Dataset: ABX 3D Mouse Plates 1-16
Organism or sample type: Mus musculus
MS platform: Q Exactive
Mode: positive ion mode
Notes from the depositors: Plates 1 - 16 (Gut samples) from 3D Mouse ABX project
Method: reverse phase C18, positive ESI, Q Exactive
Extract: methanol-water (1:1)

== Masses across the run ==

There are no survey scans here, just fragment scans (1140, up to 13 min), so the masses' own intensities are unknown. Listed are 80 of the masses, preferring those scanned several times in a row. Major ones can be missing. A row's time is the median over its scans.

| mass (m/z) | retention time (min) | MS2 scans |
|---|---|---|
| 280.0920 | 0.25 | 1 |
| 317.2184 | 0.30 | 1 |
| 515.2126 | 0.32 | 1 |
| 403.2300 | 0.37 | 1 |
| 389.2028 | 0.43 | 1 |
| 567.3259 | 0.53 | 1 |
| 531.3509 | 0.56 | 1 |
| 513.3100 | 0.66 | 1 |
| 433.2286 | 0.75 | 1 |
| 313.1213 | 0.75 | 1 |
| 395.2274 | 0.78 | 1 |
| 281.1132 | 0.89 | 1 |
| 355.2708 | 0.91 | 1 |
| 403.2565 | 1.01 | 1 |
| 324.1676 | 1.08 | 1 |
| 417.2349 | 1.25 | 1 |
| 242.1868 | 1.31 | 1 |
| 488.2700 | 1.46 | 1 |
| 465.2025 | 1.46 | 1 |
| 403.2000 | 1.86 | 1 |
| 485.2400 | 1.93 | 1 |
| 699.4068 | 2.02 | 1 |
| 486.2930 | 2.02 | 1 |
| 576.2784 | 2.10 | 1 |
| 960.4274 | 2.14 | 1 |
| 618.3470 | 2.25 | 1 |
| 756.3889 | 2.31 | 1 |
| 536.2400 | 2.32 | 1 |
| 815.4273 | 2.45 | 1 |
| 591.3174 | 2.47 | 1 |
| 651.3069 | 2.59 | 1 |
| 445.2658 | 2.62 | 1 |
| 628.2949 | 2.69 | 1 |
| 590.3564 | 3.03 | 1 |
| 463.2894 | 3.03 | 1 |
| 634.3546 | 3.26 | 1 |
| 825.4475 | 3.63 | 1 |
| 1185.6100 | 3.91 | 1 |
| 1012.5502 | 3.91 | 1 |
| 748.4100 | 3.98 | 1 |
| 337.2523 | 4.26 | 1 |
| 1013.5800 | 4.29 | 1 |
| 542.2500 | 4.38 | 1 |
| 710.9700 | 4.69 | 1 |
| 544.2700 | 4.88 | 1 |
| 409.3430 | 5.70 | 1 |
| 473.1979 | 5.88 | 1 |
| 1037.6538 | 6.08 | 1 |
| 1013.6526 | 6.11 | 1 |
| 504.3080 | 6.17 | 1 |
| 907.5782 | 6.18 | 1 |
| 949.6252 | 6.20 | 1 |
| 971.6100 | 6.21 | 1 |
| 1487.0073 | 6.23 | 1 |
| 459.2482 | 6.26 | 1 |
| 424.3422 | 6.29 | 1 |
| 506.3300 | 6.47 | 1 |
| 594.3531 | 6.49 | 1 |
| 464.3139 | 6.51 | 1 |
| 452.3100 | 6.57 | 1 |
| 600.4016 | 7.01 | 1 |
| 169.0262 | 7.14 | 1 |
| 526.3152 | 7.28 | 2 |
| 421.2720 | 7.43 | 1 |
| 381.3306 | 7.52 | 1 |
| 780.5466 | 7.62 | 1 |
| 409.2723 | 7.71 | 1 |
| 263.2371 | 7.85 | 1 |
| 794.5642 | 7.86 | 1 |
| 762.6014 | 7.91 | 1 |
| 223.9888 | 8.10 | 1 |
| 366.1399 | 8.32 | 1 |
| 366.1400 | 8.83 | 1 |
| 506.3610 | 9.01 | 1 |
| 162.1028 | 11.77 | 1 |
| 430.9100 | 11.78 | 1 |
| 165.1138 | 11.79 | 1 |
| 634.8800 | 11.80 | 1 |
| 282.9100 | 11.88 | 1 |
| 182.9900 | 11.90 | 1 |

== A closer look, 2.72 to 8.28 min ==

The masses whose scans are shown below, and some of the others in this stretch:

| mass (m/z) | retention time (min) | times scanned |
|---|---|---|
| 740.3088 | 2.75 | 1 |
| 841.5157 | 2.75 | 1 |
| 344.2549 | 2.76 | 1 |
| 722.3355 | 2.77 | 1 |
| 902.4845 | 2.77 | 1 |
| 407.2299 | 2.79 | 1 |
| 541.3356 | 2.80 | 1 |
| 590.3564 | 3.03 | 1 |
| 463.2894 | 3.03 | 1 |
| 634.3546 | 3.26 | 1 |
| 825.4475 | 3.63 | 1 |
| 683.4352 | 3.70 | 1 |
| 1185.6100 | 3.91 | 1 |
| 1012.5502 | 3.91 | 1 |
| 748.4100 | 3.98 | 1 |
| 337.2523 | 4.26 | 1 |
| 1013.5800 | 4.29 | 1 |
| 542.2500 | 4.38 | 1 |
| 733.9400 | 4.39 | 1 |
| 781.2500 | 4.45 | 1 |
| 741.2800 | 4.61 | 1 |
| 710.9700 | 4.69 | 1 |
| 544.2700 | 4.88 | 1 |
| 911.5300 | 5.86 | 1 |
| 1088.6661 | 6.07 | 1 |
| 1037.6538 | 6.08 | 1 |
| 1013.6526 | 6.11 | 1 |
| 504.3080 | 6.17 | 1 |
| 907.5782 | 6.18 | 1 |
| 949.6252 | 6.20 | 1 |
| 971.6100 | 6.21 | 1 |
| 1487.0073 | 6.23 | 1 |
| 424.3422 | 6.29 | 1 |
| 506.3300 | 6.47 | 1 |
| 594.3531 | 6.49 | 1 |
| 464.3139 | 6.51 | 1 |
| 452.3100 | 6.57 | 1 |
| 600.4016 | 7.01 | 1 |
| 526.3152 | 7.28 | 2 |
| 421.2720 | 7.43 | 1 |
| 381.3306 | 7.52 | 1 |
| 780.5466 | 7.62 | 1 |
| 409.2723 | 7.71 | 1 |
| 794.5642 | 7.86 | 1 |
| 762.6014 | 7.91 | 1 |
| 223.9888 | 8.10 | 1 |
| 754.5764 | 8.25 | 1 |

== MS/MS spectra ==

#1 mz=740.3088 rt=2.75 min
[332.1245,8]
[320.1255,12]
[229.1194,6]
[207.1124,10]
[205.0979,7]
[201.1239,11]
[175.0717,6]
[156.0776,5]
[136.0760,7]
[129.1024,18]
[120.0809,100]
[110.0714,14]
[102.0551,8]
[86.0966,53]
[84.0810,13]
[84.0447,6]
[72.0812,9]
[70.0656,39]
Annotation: Tentative composition C31H46N7O14+. Confidence 0.69.
Peak formulas, by exact mass:
- 70.0656: C4H8N+
- 72.0812: C4H10N+
- 84.0447: C4H6NO+
- 84.0810: C5H10N+
- 86.0966: C5H12N+
- 102.0551: C4H8NO2+
- 110.0714: C5H8N3+
- 120.0809: C8H10N+
- 136.0760: C8H10NO+
- 156.0776: C6H10N3O2+
- 175.0717: C6H11N2O4+
- 201.1239: C9H17N2O3+
- 205.0979: C11H13N2O2+
- 207.1124: C11H15N2O2+
- 332.1245: C16H18N3O5+

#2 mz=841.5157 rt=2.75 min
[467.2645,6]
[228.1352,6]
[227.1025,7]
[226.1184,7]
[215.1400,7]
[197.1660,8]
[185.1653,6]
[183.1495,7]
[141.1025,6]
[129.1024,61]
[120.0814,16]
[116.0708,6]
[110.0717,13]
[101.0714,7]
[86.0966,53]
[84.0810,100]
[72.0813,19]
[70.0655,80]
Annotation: Tentative composition C38H69N10O11+. Confidence 0.55.
Peak formulas, by exact mass:
- 70.0655: C4H8N+
- 72.0813: C4H10N+
- 84.0810: C5H10N+
- 86.0966: C5H12N+
- 101.0714: C4H9N2O+
- 110.0717: C5H8N3+
- 116.0708: C5H10NO2+
- 120.0814: C8H10N+
- 141.1025: C7H13N2O+
- 183.1495: C10H19N2O+
- 185.1653: C10H21N2O+
- 197.1660: C11H21N2O+
- 215.1400: C10H19N2O3+
- 226.1184: C10H16N3O3+
- 227.1025: C10H15N2O4+
- 228.1352: C10H18N3O3+
- 467.2645: C25H39O8+

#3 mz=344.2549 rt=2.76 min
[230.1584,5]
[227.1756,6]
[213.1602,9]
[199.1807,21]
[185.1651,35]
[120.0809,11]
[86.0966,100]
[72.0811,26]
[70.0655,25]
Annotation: Likely formula C17H33N3O4 ([M+H]+, ion C17H34N3O4+). Confidence 0.96. Class: Polypeptides.
Chance of each structure for C17H33N3O4 [M+H]+:
- Val-Ile-Ile, CCC(C)C(NC(=O)C(NC(=O)C(N)C(C)C)C(C)CC)C(=O)O: 0.06
- Val-Ile-Leu, CCC(C)C(NC(=O)C(N)C(C)C)C(=O)NC(CC(C)C)C(=O)O: 0.04
- Val-Leu-Ile, CCC(C)C(NC(=O)C(CC(C)C)NC(=O)C(N)C(C)C)C(=O)O: 0.03
- something else: 0.87
Peak formulas, by exact mass:
- 70.0655: C4H8N+
- 72.0811: C4H10N+
- 86.0966: C5H12N+
- 120.0809: C8H10N+
- 185.1651: C10H21N2O+
- 199.1807: C11H23N2O+
- 213.1602: C11H21N2O2+
- 227.1756: C12H23N2O2+

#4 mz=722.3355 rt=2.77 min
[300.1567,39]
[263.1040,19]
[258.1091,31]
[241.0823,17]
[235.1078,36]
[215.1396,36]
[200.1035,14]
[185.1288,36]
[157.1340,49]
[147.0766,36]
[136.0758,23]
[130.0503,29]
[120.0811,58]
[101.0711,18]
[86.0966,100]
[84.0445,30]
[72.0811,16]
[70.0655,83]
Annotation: Likely formula C32H47N7O12 ([M+H]+, ion C32H48N7O12+). Confidence 0.82.
Peak formulas, by exact mass:
- 70.0655: C4H8N+
- 72.0811: C4H10N+
- 84.0445: C4H6NO+
- 86.0966: C5H12N+
- 101.0711: C4H9N2O+
- 120.0811: C8H10N+
- 130.0503: C5H8NO3+
- 136.0758: C8H10NO+
- 147.0766: C5H11N2O3+
- 157.1340: C8H17N2O+
- 185.1288: C9H17N2O2+
- 200.1035: C8H14N3O3+
- 215.1396: C10H19N2O3+
- 235.1078: C12H15N2O3+
- 241.0823: C10H13N2O5+
- 258.1091: C10H16N3O5+

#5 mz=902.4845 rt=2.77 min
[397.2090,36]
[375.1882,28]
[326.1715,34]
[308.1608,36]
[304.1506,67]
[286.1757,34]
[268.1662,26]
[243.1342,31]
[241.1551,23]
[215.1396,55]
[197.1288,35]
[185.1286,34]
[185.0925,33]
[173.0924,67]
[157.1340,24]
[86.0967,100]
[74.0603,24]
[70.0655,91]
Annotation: Tentative composition C39H68N9O15+. Confidence 0.66.
Peak formulas, by exact mass:
- 70.0655: C4H8N+
- 74.0603: C3H8NO+
- 86.0967: C5H12N+
- 157.1340: C8H17N2O+
- 173.0924: C7H13N2O3+
- 185.0925: C8H13N2O3+
- 185.1286: C9H17N2O2+
- 197.1288: C10H17N2O2+
- 215.1396: C10H19N2O3+
- 241.1551: C12H21N2O3+
- 243.1342: C11H19N2O4+
- 268.1662: C13H22N3O3+
- 286.1757: C13H24N3O4+
- 304.1506: C12H22N3O6+
- 308.1608: C15H22N3O4+
- 326.1715: C15H24N3O5+

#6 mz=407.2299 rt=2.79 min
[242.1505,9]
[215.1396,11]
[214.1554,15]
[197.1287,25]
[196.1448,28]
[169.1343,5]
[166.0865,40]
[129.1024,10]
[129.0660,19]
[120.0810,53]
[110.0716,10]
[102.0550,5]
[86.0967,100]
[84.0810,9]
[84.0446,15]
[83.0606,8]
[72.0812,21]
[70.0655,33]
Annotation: Tentatively Gln-Ile-Phe, CCC(C)C(NC(=O)C(N)CCC(N)=O)C(=O)NC(Cc1ccccc1)C(=O)O or a related isomer (C20H30N4O5, [M+H]+). Confidence 0.52. Class: Polypeptides.
Chance of each structure for C20H30N4O5 [M+H]+:
- Gln-Ile-Phe, CCC(C)C(NC(=O)C(N)CCC(N)=O)C(=O)NC(Cc1ccccc1)C(=O)O: 0.26
- Gln-Leu-Phe, CC(C)CC(NC(=O)C(N)CCC(N)=O)C(=O)NC(Cc1ccccc1)C(=O)O: 0.08
- something else: 0.66
Peak formulas, by exact mass:
- 70.0655: C4H8N+
- 72.0812: C4H10N+
- 83.0606: C4H7N2+
- 84.0446: C4H6NO+
- 84.0810: C5H10N+
- 86.0967: C5H12N+
- 102.0550: C4H8NO2+
- 110.0716: C5H8N3+
- 120.0810: C8H10N+
- 129.0660: C5H9N2O2+
- 166.0865: C9H12NO2+
- 169.1343: C9H17N2O+
- 196.1448: C10H18N3O+
- 197.1287: C10H17N2O2+
- 214.1554: C10H20N3O2+
- 215.1396: C10H19N2O3+
- 242.1505: C11H20N3O3+

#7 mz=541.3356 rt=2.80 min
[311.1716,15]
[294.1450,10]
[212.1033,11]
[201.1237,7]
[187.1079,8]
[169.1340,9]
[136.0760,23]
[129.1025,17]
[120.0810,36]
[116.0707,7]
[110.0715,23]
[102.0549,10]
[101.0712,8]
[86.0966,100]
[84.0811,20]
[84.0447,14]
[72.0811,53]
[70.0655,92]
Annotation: Likely formula C25H44N6O7 ([M+H]+, ion C25H45N6O7+). Confidence 0.85. Class: Polypeptides.
Peak formulas, by exact mass:
- 70.0655: C4H8N+
- 72.0811: C4H10N+
- 84.0447: C4H6NO+
- 84.0811: C5H10N+
- 86.0966: C5H12N+
- 101.0712: C4H9N2O+
- 102.0549: C4H8NO2+
- 110.0715: C5H8N3+
- 116.0707: C5H10NO2+
- 120.0810: C8H10N+
- 136.0760: C8H10NO+
- 169.1340: C9H17N2O+
- 187.1079: C8H15N2O3+
- 201.1237: C9H17N2O3+
- 212.1033: C9H14N3O3+
- 294.1450: C14H20N3O4+
- 311.1716: C14H23N4O4+

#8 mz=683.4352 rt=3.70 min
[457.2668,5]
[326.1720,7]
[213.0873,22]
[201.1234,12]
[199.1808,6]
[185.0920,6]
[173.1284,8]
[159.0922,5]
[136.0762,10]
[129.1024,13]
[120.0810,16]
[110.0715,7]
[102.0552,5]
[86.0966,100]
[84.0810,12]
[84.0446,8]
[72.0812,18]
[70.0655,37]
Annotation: Fragments with one fitting formula: 159.0922 C10H11N2+, 136.0762 C8H10NO+, 120.0810 C8H10N+, 110.0715 C5H8N3+, 86.0966 C5H12N+, 84.0810 C5H10N+, 84.0446 C4H6NO+, 72.0812 C4H10N+, 70.0655 C4H8N+. No formula scored well. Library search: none.

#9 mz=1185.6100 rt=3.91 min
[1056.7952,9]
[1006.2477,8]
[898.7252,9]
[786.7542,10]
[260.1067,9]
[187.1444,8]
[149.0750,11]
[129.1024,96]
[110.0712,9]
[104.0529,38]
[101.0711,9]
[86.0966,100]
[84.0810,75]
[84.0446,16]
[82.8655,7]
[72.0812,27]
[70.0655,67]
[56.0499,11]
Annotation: Fragments with one fitting formula: 110.0712 C5H8N3+, 101.0711 C4H9N2O+, 86.0966 C5H12N+, 84.0810 C5H10N+, 84.0446 C4H6NO+, 72.0812 C4H10N+, 70.0655 C4H8N+, 56.0499 C3H6N+. No formula scored well. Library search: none.

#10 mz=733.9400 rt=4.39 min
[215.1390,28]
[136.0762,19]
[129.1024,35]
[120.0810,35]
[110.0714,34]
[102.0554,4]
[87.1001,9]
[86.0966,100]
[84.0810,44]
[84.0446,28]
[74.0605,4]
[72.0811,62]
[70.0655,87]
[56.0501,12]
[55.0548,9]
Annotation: Fragments with one fitting formula: 136.0762 C8H10NO+, 120.0810 C8H10N+, 110.0714 C5H8N3+, 86.0966 C5H12N+, 84.0810 C5H10N+, 84.0446 C4H6NO+, 72.0811 C4H10N+, 70.0655 C4H8N+, 56.0501 C3H6N+, 55.0548 C4H7+. No formula scored well. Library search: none.

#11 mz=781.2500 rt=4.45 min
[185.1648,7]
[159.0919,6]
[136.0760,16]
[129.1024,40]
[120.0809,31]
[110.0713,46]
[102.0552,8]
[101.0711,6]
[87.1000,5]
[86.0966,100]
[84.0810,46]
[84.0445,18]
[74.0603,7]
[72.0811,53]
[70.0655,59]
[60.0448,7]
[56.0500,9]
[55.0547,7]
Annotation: Fragments with one fitting formula: 159.0919 C10H11N2+, 136.0760 C8H10NO+, 120.0809 C8H10N+, 110.0713 C5H8N3+, 102.0552 C4H8NO2+, 101.0711 C4H9N2O+, 86.0966 C5H12N+, 84.0810 C5H10N+, 84.0445 C4H6NO+, 74.0603 C3H8NO+, 72.0811 C4H10N+, 70.0655 C4H8N+, 60.0448 C2H6NO+, 56.0500 C3H6N+, 55.0547 C4H7+. No formula scored well. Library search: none.

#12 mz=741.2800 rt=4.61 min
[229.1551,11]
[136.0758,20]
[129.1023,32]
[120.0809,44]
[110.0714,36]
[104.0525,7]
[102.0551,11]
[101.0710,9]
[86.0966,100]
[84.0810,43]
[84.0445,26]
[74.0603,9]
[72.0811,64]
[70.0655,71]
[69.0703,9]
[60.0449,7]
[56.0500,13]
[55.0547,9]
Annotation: Fragments with one fitting formula: 136.0758 C8H10NO+, 120.0809 C8H10N+, 110.0714 C5H8N3+, 102.0551 C4H8NO2+, 101.0710 C4H9N2O+, 86.0966 C5H12N+, 84.0810 C5H10N+, 84.0445 C4H6NO+, 74.0603 C3H8NO+, 72.0811 C4H10N+, 70.0655 C4H8N+, 69.0703 C5H9+, 60.0449 C2H6NO+, 56.0500 C3H6N+, 55.0547 C4H7+. Candidate ion formulas, none certain: C36H45N4O11S+ 0.10. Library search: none.

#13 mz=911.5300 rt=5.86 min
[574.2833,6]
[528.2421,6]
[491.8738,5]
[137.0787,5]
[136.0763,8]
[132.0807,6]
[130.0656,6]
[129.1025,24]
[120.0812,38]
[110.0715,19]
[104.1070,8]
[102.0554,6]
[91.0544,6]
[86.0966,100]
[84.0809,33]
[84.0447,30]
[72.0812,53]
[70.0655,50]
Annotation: Fragments with one fitting formula: 136.0763 C8H10NO+, 132.0807 C9H10N+, 130.0656 C9H8N+, 120.0812 C8H10N+, 110.0715 C5H8N3+, 104.1070 C5H14NO+, 102.0554 C4H8NO2+, 91.0544 C7H7+, 86.0966 C5H12N+, 84.0809 C5H10N+, 84.0447 C4H6NO+, 72.0812 C4H10N+, 70.0655 C4H8N+. No formula scored well. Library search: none.

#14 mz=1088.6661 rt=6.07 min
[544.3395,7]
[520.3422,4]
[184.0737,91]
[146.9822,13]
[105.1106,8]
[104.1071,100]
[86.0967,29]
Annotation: Fragments with one fitting formula: 104.1071 C5H14NO+, 86.0967 C5H12N+. No formula scored well. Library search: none.

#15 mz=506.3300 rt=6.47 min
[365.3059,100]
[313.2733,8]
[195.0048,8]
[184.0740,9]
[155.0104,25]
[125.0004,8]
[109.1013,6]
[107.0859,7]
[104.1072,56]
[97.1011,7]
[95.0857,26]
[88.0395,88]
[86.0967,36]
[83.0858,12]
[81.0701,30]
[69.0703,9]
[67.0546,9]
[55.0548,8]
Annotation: Fragments with one fitting formula: 109.1013 C8H13+, 107.0859 C8H11+, 104.1072 C5H14NO+, 97.1011 C7H13+, 95.0857 C7H11+, 88.0395 C3H6NO2+, 86.0967 C5H12N+, 83.0858 C6H11+, 81.0701 C6H9+, 69.0703 C5H9+, 67.0546 C5H7+, 55.0548 C4H7+. No formula scored well. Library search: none.

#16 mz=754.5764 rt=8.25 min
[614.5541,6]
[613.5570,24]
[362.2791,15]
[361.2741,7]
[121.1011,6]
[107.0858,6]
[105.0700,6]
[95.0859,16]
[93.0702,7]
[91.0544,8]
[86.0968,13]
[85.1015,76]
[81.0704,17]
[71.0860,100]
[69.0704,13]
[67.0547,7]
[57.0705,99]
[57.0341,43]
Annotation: Likely formula C43H80NO7P ([M+H]+, ion C43H81NO7P+). Confidence 0.81.
Peak formulas, by exact mass:
- 57.0341: C3H5O+
- 57.0705: C4H9+
- 67.0547: C5H7+
- 69.0704: C5H9+
- 71.0860: C5H11+
- 81.0704: C6H9+
- 85.1015: C6H13+
- 86.0968: C5H12N+
- 91.0544: C7H7+
- 93.0702: C7H9+
- 95.0859: C7H11+
- 105.0700: C8H9+
- 107.0858: C8H11+
- 121.1011: C9H13+
- 361.2741: C23H37O3+
- 613.5570: C41H73O3+
- 614.5541: C40H72NO3+

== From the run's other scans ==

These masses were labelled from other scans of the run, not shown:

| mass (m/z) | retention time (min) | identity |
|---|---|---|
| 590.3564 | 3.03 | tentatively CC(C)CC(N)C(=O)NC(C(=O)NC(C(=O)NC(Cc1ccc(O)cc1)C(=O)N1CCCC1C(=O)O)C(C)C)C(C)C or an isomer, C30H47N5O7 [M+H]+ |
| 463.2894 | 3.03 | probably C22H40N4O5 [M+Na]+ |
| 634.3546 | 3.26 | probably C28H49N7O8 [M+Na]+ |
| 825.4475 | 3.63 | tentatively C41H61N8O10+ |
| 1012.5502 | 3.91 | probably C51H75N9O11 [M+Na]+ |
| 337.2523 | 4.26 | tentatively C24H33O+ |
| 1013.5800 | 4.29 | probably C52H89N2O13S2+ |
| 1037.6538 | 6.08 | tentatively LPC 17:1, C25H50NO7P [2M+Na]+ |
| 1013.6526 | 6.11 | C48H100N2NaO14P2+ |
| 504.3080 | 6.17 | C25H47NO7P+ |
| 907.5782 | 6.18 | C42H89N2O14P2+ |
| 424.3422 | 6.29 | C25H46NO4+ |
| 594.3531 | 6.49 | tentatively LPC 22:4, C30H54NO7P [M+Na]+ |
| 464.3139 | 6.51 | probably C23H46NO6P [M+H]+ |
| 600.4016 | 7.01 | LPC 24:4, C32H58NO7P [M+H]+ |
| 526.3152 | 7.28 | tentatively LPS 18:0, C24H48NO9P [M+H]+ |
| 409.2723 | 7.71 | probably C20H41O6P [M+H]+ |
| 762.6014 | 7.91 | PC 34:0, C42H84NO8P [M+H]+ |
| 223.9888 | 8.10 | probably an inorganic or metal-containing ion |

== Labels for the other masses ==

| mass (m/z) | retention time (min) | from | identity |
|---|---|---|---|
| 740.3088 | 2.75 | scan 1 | tentatively C31H46N7O14+ |
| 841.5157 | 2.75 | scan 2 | tentatively C38H69N10O11+ |
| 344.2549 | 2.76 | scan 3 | probably C17H33N3O4 [M+H]+ |
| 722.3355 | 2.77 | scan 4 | probably C32H47N7O12 [M+H]+ |
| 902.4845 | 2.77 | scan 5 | tentatively C39H68N9O15+ |
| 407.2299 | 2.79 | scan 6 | tentatively Gln-Ile-Phe or an isomer, C20H30N4O5 [M+H]+ |
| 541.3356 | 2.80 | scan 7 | probably C25H44N6O7 [M+H]+ |
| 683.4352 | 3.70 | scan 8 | not assigned |
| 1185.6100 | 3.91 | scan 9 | not assigned |
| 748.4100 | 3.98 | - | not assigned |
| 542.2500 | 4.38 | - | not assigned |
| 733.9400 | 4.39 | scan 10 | not assigned |
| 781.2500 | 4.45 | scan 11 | not assigned |
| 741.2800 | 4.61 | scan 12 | not assigned |
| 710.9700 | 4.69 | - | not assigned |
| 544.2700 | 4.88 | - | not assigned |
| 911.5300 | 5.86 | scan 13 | not assigned |
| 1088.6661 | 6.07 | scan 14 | not assigned |
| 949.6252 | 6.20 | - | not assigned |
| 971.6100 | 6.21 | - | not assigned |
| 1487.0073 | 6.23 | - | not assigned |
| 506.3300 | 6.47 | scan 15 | not assigned |
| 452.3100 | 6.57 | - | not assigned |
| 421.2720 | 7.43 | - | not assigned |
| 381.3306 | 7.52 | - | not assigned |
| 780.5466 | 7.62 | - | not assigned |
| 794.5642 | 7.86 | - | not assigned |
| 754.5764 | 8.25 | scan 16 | probably C43H80NO7P [M+H]+ |